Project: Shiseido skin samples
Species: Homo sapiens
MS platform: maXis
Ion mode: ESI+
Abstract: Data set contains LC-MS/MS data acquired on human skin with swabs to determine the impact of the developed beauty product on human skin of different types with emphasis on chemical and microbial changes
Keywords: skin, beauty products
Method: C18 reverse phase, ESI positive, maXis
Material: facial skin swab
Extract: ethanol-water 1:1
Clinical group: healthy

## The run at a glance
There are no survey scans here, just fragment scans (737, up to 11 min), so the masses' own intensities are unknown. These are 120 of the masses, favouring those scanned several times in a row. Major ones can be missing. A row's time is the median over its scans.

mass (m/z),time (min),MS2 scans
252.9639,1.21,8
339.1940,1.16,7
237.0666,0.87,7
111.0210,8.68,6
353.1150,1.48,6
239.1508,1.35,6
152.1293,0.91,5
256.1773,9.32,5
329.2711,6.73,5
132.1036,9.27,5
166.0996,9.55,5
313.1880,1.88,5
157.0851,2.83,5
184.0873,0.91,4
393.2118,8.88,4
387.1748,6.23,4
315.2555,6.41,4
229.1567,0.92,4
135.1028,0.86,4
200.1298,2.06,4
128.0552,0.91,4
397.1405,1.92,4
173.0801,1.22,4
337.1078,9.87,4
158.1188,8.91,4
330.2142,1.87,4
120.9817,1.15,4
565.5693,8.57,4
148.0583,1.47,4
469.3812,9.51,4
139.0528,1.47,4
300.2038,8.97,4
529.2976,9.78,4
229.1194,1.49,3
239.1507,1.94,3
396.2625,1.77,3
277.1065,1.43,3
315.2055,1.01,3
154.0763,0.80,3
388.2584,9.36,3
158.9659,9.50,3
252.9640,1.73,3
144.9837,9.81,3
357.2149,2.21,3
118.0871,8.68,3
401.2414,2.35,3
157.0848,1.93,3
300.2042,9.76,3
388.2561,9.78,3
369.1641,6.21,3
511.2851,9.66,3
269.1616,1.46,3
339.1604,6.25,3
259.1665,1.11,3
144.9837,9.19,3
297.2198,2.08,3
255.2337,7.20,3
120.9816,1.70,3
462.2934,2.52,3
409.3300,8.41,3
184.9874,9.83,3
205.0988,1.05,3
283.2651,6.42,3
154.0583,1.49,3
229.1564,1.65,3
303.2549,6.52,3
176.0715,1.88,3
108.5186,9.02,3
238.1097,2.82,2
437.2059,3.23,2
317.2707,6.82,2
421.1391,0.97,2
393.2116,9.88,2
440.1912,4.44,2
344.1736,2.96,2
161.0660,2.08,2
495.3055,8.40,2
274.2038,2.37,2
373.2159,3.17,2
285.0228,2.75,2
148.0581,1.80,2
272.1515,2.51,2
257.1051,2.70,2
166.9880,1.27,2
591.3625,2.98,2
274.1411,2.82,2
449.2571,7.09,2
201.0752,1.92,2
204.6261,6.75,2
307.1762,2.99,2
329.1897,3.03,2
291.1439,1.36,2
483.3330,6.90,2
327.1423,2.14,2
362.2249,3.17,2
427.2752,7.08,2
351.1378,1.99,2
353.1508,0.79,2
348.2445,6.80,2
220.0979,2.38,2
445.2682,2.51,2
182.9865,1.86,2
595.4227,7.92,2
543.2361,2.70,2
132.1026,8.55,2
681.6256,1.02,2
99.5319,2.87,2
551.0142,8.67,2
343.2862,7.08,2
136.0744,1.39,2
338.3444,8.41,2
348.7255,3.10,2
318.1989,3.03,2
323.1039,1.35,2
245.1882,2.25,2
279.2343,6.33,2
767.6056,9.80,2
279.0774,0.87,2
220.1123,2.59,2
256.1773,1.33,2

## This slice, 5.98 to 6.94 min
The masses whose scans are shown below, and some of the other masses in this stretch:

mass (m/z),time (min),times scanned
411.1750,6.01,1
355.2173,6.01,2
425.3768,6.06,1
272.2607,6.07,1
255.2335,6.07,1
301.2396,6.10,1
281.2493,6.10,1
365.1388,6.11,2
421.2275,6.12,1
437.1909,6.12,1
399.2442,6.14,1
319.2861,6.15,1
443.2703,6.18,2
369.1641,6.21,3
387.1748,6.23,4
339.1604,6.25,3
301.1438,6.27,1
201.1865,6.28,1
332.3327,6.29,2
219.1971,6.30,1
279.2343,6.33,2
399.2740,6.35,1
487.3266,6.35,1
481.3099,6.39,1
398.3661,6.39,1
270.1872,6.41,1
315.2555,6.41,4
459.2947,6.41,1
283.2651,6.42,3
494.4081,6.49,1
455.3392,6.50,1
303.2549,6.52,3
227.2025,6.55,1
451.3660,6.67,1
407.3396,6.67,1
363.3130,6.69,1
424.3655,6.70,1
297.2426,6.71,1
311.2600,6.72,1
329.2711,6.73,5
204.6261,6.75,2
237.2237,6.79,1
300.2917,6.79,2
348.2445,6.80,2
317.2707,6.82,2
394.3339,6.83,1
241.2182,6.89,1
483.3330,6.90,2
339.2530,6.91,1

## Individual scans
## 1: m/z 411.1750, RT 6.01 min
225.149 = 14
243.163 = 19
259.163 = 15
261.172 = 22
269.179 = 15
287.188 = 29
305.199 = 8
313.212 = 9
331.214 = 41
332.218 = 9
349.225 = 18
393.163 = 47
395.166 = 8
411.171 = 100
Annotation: Losses from the precursor: H2O to 393.163. Formula: undetermined. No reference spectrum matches.

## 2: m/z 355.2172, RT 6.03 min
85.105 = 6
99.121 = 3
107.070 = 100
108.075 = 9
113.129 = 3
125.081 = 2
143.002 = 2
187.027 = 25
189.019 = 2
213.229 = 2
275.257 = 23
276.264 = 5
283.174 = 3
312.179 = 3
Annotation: [M+H]+ of C16H34O6S; probably 2-(2-dodecoxyethoxy)ethyl hydrogen sulfate, CCCCCCCCCCCCOCCOCCOS(=O)(=O)O or a near isomer. (p = 0.74). Class: Organic sulfuric acids and derivatives.
Peak assignments: m/z 275.257 C16H35O3+ loss of SO3; m/z 187.027 C4H11O6S+; m/z 107.070 C4H11O3+

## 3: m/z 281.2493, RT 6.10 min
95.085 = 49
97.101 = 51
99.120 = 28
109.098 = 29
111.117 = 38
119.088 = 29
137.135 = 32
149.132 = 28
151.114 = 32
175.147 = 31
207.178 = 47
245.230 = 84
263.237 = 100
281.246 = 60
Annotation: Composition C18H33O2+; not identified further.

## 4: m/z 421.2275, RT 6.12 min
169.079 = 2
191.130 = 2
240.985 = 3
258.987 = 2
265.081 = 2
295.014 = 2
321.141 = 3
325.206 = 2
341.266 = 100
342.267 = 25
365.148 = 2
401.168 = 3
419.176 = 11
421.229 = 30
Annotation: [M+Na]+ of C18H38O7S; probably 2-[2-(2-dodecoxyethoxy)ethoxy]ethyl hydrogen sulfate, CCCCCCCCCCCCOCCOCCOCCOS(=O)(=O)O or a near isomer. (p = 0.70).
Peak assignments: m/z 341.266 C18H38NaO4+ loss of SO3

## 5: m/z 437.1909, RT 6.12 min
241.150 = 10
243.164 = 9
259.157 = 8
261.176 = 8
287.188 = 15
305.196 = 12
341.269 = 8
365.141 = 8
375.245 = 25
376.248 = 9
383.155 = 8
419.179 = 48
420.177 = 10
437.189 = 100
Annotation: Losses from the precursor: H2O to 419.179. Formula: undetermined. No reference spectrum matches.

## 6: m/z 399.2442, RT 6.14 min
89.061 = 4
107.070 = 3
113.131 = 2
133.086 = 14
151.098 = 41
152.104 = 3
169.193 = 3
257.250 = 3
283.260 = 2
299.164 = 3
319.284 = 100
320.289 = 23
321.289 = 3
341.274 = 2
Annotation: Elutes with scan 4, and together they fit one molecule, C18H38O7S, as [M+Na]+ there and [M+H]+ here. Tentatively 2-[2-(2-dodecoxyethoxy)ethoxy]ethyl hydrogen sulfate, CCCCCCCCCCCCOCCOCCOCCOS(=O)(=O)O or a related isomer (C18H38O7S, [M+H]+). (p = 0.55). Class: Organic sulfuric acids and derivatives.
Peak assignments: m/z 319.284 C18H39O4+ loss of SO3; m/z 151.098 C6H15O4+; m/z 133.086 C6H13O3+

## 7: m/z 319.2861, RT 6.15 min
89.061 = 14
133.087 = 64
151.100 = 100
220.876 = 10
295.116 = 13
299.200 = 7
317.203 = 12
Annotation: Composition C18H39O4+; not identified further. This scan alone may not settle the call.

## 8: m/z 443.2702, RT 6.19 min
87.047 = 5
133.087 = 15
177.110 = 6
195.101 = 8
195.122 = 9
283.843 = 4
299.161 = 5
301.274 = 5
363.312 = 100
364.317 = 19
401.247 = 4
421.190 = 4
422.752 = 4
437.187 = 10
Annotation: Tentatively CCCCCCCCCCCCOCCOCCOCCOCCOS(=O)(=O)O or a related isomer (C20H42O8S, [M+H]+). This scan alone may not settle the call. (p = 0.52).
Peak assignments: m/z 363.312 C20H43O5+ loss of SO3; m/z 301.274 C18H37O3+; m/z 195.101 C11H15O3+; m/z 133.087 C6H13O3+

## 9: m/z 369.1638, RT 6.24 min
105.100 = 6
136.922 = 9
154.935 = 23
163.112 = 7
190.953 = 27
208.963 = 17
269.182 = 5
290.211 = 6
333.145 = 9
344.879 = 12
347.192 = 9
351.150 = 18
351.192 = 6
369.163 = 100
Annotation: Losses from the precursor: H2O to 351.150, 2 H2O to 333.145. Formula: undetermined. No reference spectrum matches.

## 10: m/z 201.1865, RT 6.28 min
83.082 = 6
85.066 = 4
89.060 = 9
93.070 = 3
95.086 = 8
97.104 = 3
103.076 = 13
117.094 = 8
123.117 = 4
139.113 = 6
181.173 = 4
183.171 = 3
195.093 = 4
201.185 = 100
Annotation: Ion formula probably C12H25O2+.

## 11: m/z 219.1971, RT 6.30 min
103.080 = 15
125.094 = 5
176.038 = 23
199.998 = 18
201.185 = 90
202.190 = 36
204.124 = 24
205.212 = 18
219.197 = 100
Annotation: Ion formula probably C12H27O3+.

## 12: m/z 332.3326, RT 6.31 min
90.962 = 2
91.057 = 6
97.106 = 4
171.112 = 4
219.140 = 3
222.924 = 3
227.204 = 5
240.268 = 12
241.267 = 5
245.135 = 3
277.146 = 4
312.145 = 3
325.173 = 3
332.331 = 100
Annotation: Tentatively Benzyl-dimethyl-tetradecylammonium, CCCCCCCCCCCCCC[N+](C)(C)Cc1ccccc1 or a related isomer (C23H42N, [M]+).

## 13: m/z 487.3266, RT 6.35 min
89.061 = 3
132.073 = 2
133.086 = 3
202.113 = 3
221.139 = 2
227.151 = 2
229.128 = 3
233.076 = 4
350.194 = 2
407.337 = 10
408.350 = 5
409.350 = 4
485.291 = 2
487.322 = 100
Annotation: Small ions: 89.061 C4H9O2+. Possible markers: 89.061 (polyethylene glycol unit). Formula: undetermined. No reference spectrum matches.

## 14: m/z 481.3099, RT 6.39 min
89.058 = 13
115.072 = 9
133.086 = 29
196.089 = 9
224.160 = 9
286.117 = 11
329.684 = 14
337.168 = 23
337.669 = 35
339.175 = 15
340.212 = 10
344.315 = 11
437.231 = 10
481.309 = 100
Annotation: Small ions: 89.058 C4H9O2+. Possible markers: 89.058 (polyethylene glycol unit). Formula: undetermined. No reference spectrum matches.

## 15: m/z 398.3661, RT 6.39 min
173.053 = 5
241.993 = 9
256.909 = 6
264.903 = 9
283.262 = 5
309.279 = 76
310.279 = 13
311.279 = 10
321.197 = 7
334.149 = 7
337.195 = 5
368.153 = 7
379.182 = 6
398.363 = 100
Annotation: Ion formula probably C24H48NO3+. This scan alone may not settle the call. (p = 0.78).
Peak assignments: m/z 398.363 C24H48NO3+ precursor; m/z 309.279 C20H37O2+ loss of C4H11NO; m/z 283.262 C18H35O2+

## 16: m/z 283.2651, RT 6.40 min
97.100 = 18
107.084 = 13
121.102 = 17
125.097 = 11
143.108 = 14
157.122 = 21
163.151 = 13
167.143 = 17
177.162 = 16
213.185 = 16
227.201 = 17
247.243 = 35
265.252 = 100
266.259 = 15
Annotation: [M+H]+ of FA 18:1, C18H34O2. (p = 0.93).
Peak assignments: m/z 265.252 C18H33O+ loss of H2O; m/z 247.243 C18H31+ loss of 2 H2O; m/z 227.201 C14H27O2+ loss of C4H8; m/z 213.185 C13H25O2+ loss of C5H10; m/z 167.143 C11H19O+; m/z 157.122 C9H17O2+; m/z 143.108 C8H15O2+; m/z 125.097 C8H13O+; m/z 121.102 C9H13+; m/z 107.084 C8H11+; m/z 97.100 C7H13+

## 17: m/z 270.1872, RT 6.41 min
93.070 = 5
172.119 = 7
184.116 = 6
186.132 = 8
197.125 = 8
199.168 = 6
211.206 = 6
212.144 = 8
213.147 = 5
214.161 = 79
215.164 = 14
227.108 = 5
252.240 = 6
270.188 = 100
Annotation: Ion C18H24NO+, likely [M+H]+ of C18H23NO; structure open. This scan alone may not settle the call. (p = 0.89).
Peak assignments: m/z 270.188 C18H24NO+ precursor; m/z 214.161 C15H20N+ loss of C3H4O; m/z 212.144 C15H18N+ loss of C3H6O; m/z 93.070 C7H9+

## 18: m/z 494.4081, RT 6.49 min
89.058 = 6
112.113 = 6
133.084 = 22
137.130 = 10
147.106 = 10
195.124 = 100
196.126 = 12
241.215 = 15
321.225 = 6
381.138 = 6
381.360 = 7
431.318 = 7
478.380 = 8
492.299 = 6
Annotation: Small ions: 112.113 C7H14N+, 89.058 C4H9O2+. Formula: undetermined. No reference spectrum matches.

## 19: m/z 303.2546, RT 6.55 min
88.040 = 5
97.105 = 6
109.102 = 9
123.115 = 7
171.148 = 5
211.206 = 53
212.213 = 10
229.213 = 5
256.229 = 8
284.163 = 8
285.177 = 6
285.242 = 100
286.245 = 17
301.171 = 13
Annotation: Probably MG 14:0, C17H34O4, as [M+H]+. This scan alone may not settle the call. (p = 0.83).
Peak assignments: m/z 285.242 C17H33O3+ loss of H2O; m/z 211.206 C14H27O+ loss of C3H8O3; m/z 123.115 C9H15+; m/z 109.102 C8H13+

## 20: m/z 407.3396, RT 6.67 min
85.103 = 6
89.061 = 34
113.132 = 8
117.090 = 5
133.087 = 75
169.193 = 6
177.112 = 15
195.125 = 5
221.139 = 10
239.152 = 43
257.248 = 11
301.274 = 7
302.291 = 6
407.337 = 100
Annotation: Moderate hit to Laureth-5, CCCCCCCCCCCCOCCOCCOCCOCCOCCO; C22H46O6 as [M+H]+. The formula is firmer than the structure. The spectrum does not place double bonds or branches. Class: Organic oxygen compounds > Organooxygen compounds.
Peak assignments: m/z 407.337 C22H47O6+ precursor; m/z 239.152 C10H23O6+; m/z 195.125 C8H19O5+; m/z 169.193 C12H25+; m/z 117.090 C6H13O2+; m/z 113.132 C8H17+; m/z 85.103 C6H13+

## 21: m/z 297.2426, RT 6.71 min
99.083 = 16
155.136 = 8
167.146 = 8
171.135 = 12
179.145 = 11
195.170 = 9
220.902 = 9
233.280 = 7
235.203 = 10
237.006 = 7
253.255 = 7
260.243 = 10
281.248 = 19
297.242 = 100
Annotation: Ion formula probably C16H34NaO3+. Another ion of the same compound would help confirm this.

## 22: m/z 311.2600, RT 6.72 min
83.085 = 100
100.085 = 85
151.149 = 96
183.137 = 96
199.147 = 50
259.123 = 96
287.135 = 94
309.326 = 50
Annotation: Ion formula probably C19H35O3+. Another ion of the same compound would help confirm this.

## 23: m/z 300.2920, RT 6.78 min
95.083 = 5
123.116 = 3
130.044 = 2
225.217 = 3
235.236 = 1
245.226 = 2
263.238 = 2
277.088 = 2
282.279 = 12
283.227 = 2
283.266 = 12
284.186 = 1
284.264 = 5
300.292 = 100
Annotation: Tentatively Palmitoylethanolamide, CCCCCCCCCCCCCCCC(=O)NCCO or a related isomer (C18H37NO2, [M+H]+). (p = 0.57).
Structure candidates for C18H37NO2 [M+H]+, most likely first: Palmitoylethanolamide, CCCCCCCCCCCCCCCC(=O)NCCO, p=0.23; none of these, p=0.77
Peak assignments: m/z 300.292 C18H38NO2+ precursor; m/z 283.266 C18H35O2+ loss of NH3; m/z 282.279 C18H36NO+ loss of H2O; m/z 123.116 C9H15+

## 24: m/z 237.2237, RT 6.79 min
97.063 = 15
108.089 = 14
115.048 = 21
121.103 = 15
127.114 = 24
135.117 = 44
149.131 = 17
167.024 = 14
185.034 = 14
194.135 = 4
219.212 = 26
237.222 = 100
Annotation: Ion formula probably C16H29O+. (p = 0.62).
Structure candidates for C16H28O [M+H]+, most likely first: Ambroxide, CC1(C)CCCC2(C)C1CCC1(C)OCCC12, p=0.13; none of these, p=0.87
Peak assignments: m/z 237.222 C16H29O+ precursor; m/z 219.212 C16H27+ loss of H2O; m/z 149.131 C11H17+ loss of C5H12O; m/z 135.117 C10H15+; m/z 127.114 C8H15O+; m/z 121.103 C9H13+; m/z 97.063 C6H9O+

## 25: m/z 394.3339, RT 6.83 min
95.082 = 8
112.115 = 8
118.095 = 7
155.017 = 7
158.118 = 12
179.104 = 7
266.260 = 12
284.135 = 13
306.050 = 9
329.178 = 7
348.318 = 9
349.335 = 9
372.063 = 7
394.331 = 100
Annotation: Ion formula probably C24H44NO3+. This scan alone may not settle the call.

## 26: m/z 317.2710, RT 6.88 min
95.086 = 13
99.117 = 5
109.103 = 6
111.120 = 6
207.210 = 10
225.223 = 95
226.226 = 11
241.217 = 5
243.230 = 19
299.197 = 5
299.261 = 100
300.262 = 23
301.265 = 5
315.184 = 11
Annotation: Probably MG 15:0, C18H36O4, as [M+H]+. (p = 0.78).
Peak assignments: m/z 299.261 C18H35O3+ loss of H2O; m/z 243.230 C15H31O2+ loss of C3H6O2; m/z 241.217 C15H29O2+ loss of C3H8O2; m/z 225.223 C15H29O+ loss of C3H8O3; m/z 207.210 C15H27+; m/z 109.103 C8H13+; m/z 99.117 C7H15+; m/z 95.086 C7H11+

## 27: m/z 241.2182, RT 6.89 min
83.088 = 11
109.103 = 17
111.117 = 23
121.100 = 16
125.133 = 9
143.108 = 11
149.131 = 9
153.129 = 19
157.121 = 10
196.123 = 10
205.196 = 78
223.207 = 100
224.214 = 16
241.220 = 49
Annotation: Ion C15H29O2+, likely [M+H]+ of C15H28O2; structure open. (p = 0.94).
Peak assignments: m/z 223.207 C15H27O+ loss of H2O; m/z 205.196 C15H25+ loss of 2 H2O; m/z 157.121 C9H17O2+ loss of C6H12; m/z 153.129 C10H17O+ loss of C5H12O; m/z 143.108 C8H15O2+ loss of C7H14; m/z 125.133 C9H17+; m/z 121.100 C9H13+; m/z 111.117 C8H15+; m/z 109.103 C8H13+

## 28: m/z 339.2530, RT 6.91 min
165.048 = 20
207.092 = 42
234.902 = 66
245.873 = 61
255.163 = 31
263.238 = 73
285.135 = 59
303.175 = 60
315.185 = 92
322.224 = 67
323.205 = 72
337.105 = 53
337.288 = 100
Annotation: Ion formula probably C18H36NaO4+. Another ion of the same compound would help confirm this.

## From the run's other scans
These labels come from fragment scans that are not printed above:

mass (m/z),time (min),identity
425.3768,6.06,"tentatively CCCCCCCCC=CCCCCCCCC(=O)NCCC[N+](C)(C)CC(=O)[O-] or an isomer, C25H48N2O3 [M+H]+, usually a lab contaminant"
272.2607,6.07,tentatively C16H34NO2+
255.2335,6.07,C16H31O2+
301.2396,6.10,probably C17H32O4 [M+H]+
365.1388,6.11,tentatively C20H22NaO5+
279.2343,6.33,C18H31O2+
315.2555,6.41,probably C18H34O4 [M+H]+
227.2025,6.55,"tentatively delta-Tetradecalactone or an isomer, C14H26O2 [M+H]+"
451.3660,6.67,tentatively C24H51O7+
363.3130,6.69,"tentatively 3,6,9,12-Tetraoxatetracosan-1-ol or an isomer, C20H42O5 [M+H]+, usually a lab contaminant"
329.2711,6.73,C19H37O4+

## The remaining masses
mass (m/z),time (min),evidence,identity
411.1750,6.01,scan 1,unassigned
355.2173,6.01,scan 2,"likely 2-(2-dodecoxyethoxy)ethyl hydrogen sulfate or an isomer, C16H34O6S [M+H]+, usually a lab contaminant"
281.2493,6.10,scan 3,probably C18H33O2+
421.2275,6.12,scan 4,"likely 2-[2-(2-dodecoxyethoxy)ethoxy]ethyl hydrogen sulfate or an isomer, C18H38O7S [M+Na]+, usually a lab contaminant"
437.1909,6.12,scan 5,unassigned
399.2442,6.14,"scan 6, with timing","probably [M+H]+ of the molecule that gives 421.2275 (C18H38O7S), usually a lab contaminant"
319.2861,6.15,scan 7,probably C18H39O4+
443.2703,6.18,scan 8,"tentatively CCCCCCCCCCCCOCCOCCOCCOCCOS(=O)(=O)O or an isomer, C20H42O8S [M+H]+, usually a lab contaminant"
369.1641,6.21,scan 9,unassigned
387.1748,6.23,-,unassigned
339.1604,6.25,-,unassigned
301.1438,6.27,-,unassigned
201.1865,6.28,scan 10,tentatively C12H25O2+
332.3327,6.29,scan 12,"tentatively Benzyl-dimethyl-tetradecylammonium or an isomer, C23H42N [M]+, usually a lab contaminant"
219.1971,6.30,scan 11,tentatively C12H27O3+
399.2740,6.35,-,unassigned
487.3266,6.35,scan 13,unassigned
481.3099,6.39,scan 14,unassigned
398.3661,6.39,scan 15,tentatively C24H48NO3+
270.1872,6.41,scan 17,probably C18H23NO [M+H]+
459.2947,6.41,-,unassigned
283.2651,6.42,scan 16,"FA 18:1, C18H34O2 [M+H]+"
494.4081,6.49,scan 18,unassigned
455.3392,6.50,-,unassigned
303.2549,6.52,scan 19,"likely MG 14:0, C17H34O4 [M+H]+"
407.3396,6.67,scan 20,"tentatively Laureth-5 or an isomer, C22H46O6 [M+H]+, usually a lab contaminant"
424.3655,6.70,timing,"probably [M+NH4]+ of the molecule that gives 407.3396 (tentatively Laureth-5 or an isomer), usually a lab contaminant"
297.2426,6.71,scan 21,tentatively C16H34NaO3+
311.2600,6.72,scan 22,tentatively C19H35O3+
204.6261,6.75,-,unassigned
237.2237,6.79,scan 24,tentatively C16H29O+
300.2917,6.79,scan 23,"tentatively Palmitoylethanolamide or an isomer, C18H37NO2 [M+H]+"
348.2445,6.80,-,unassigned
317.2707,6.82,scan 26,"likely MG 15:0, C18H36O4 [M+H]+"
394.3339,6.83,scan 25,tentatively C24H44NO3+
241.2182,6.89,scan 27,probably C15H28O2 [M+H]+
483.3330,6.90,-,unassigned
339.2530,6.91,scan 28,tentatively C18H36NaO4+

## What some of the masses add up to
- At 6.12 min, 2 masses probably come from one molecule, likely 2-[2-(2-dodecoxyethoxy)ethoxy]ethyl hydrogen sulfate or an isomer (C18H38O7S), usually a lab contaminant: 421.2275 [M+Na]+ and 399.2442 [M+H]+.
- At 6.67 min, 2 masses probably come from one molecule, tentatively Laureth-5 or an isomer (C22H46O6), usually a lab contaminant: 407.3396 [M+H]+ and 424.3655 [M+NH4]+.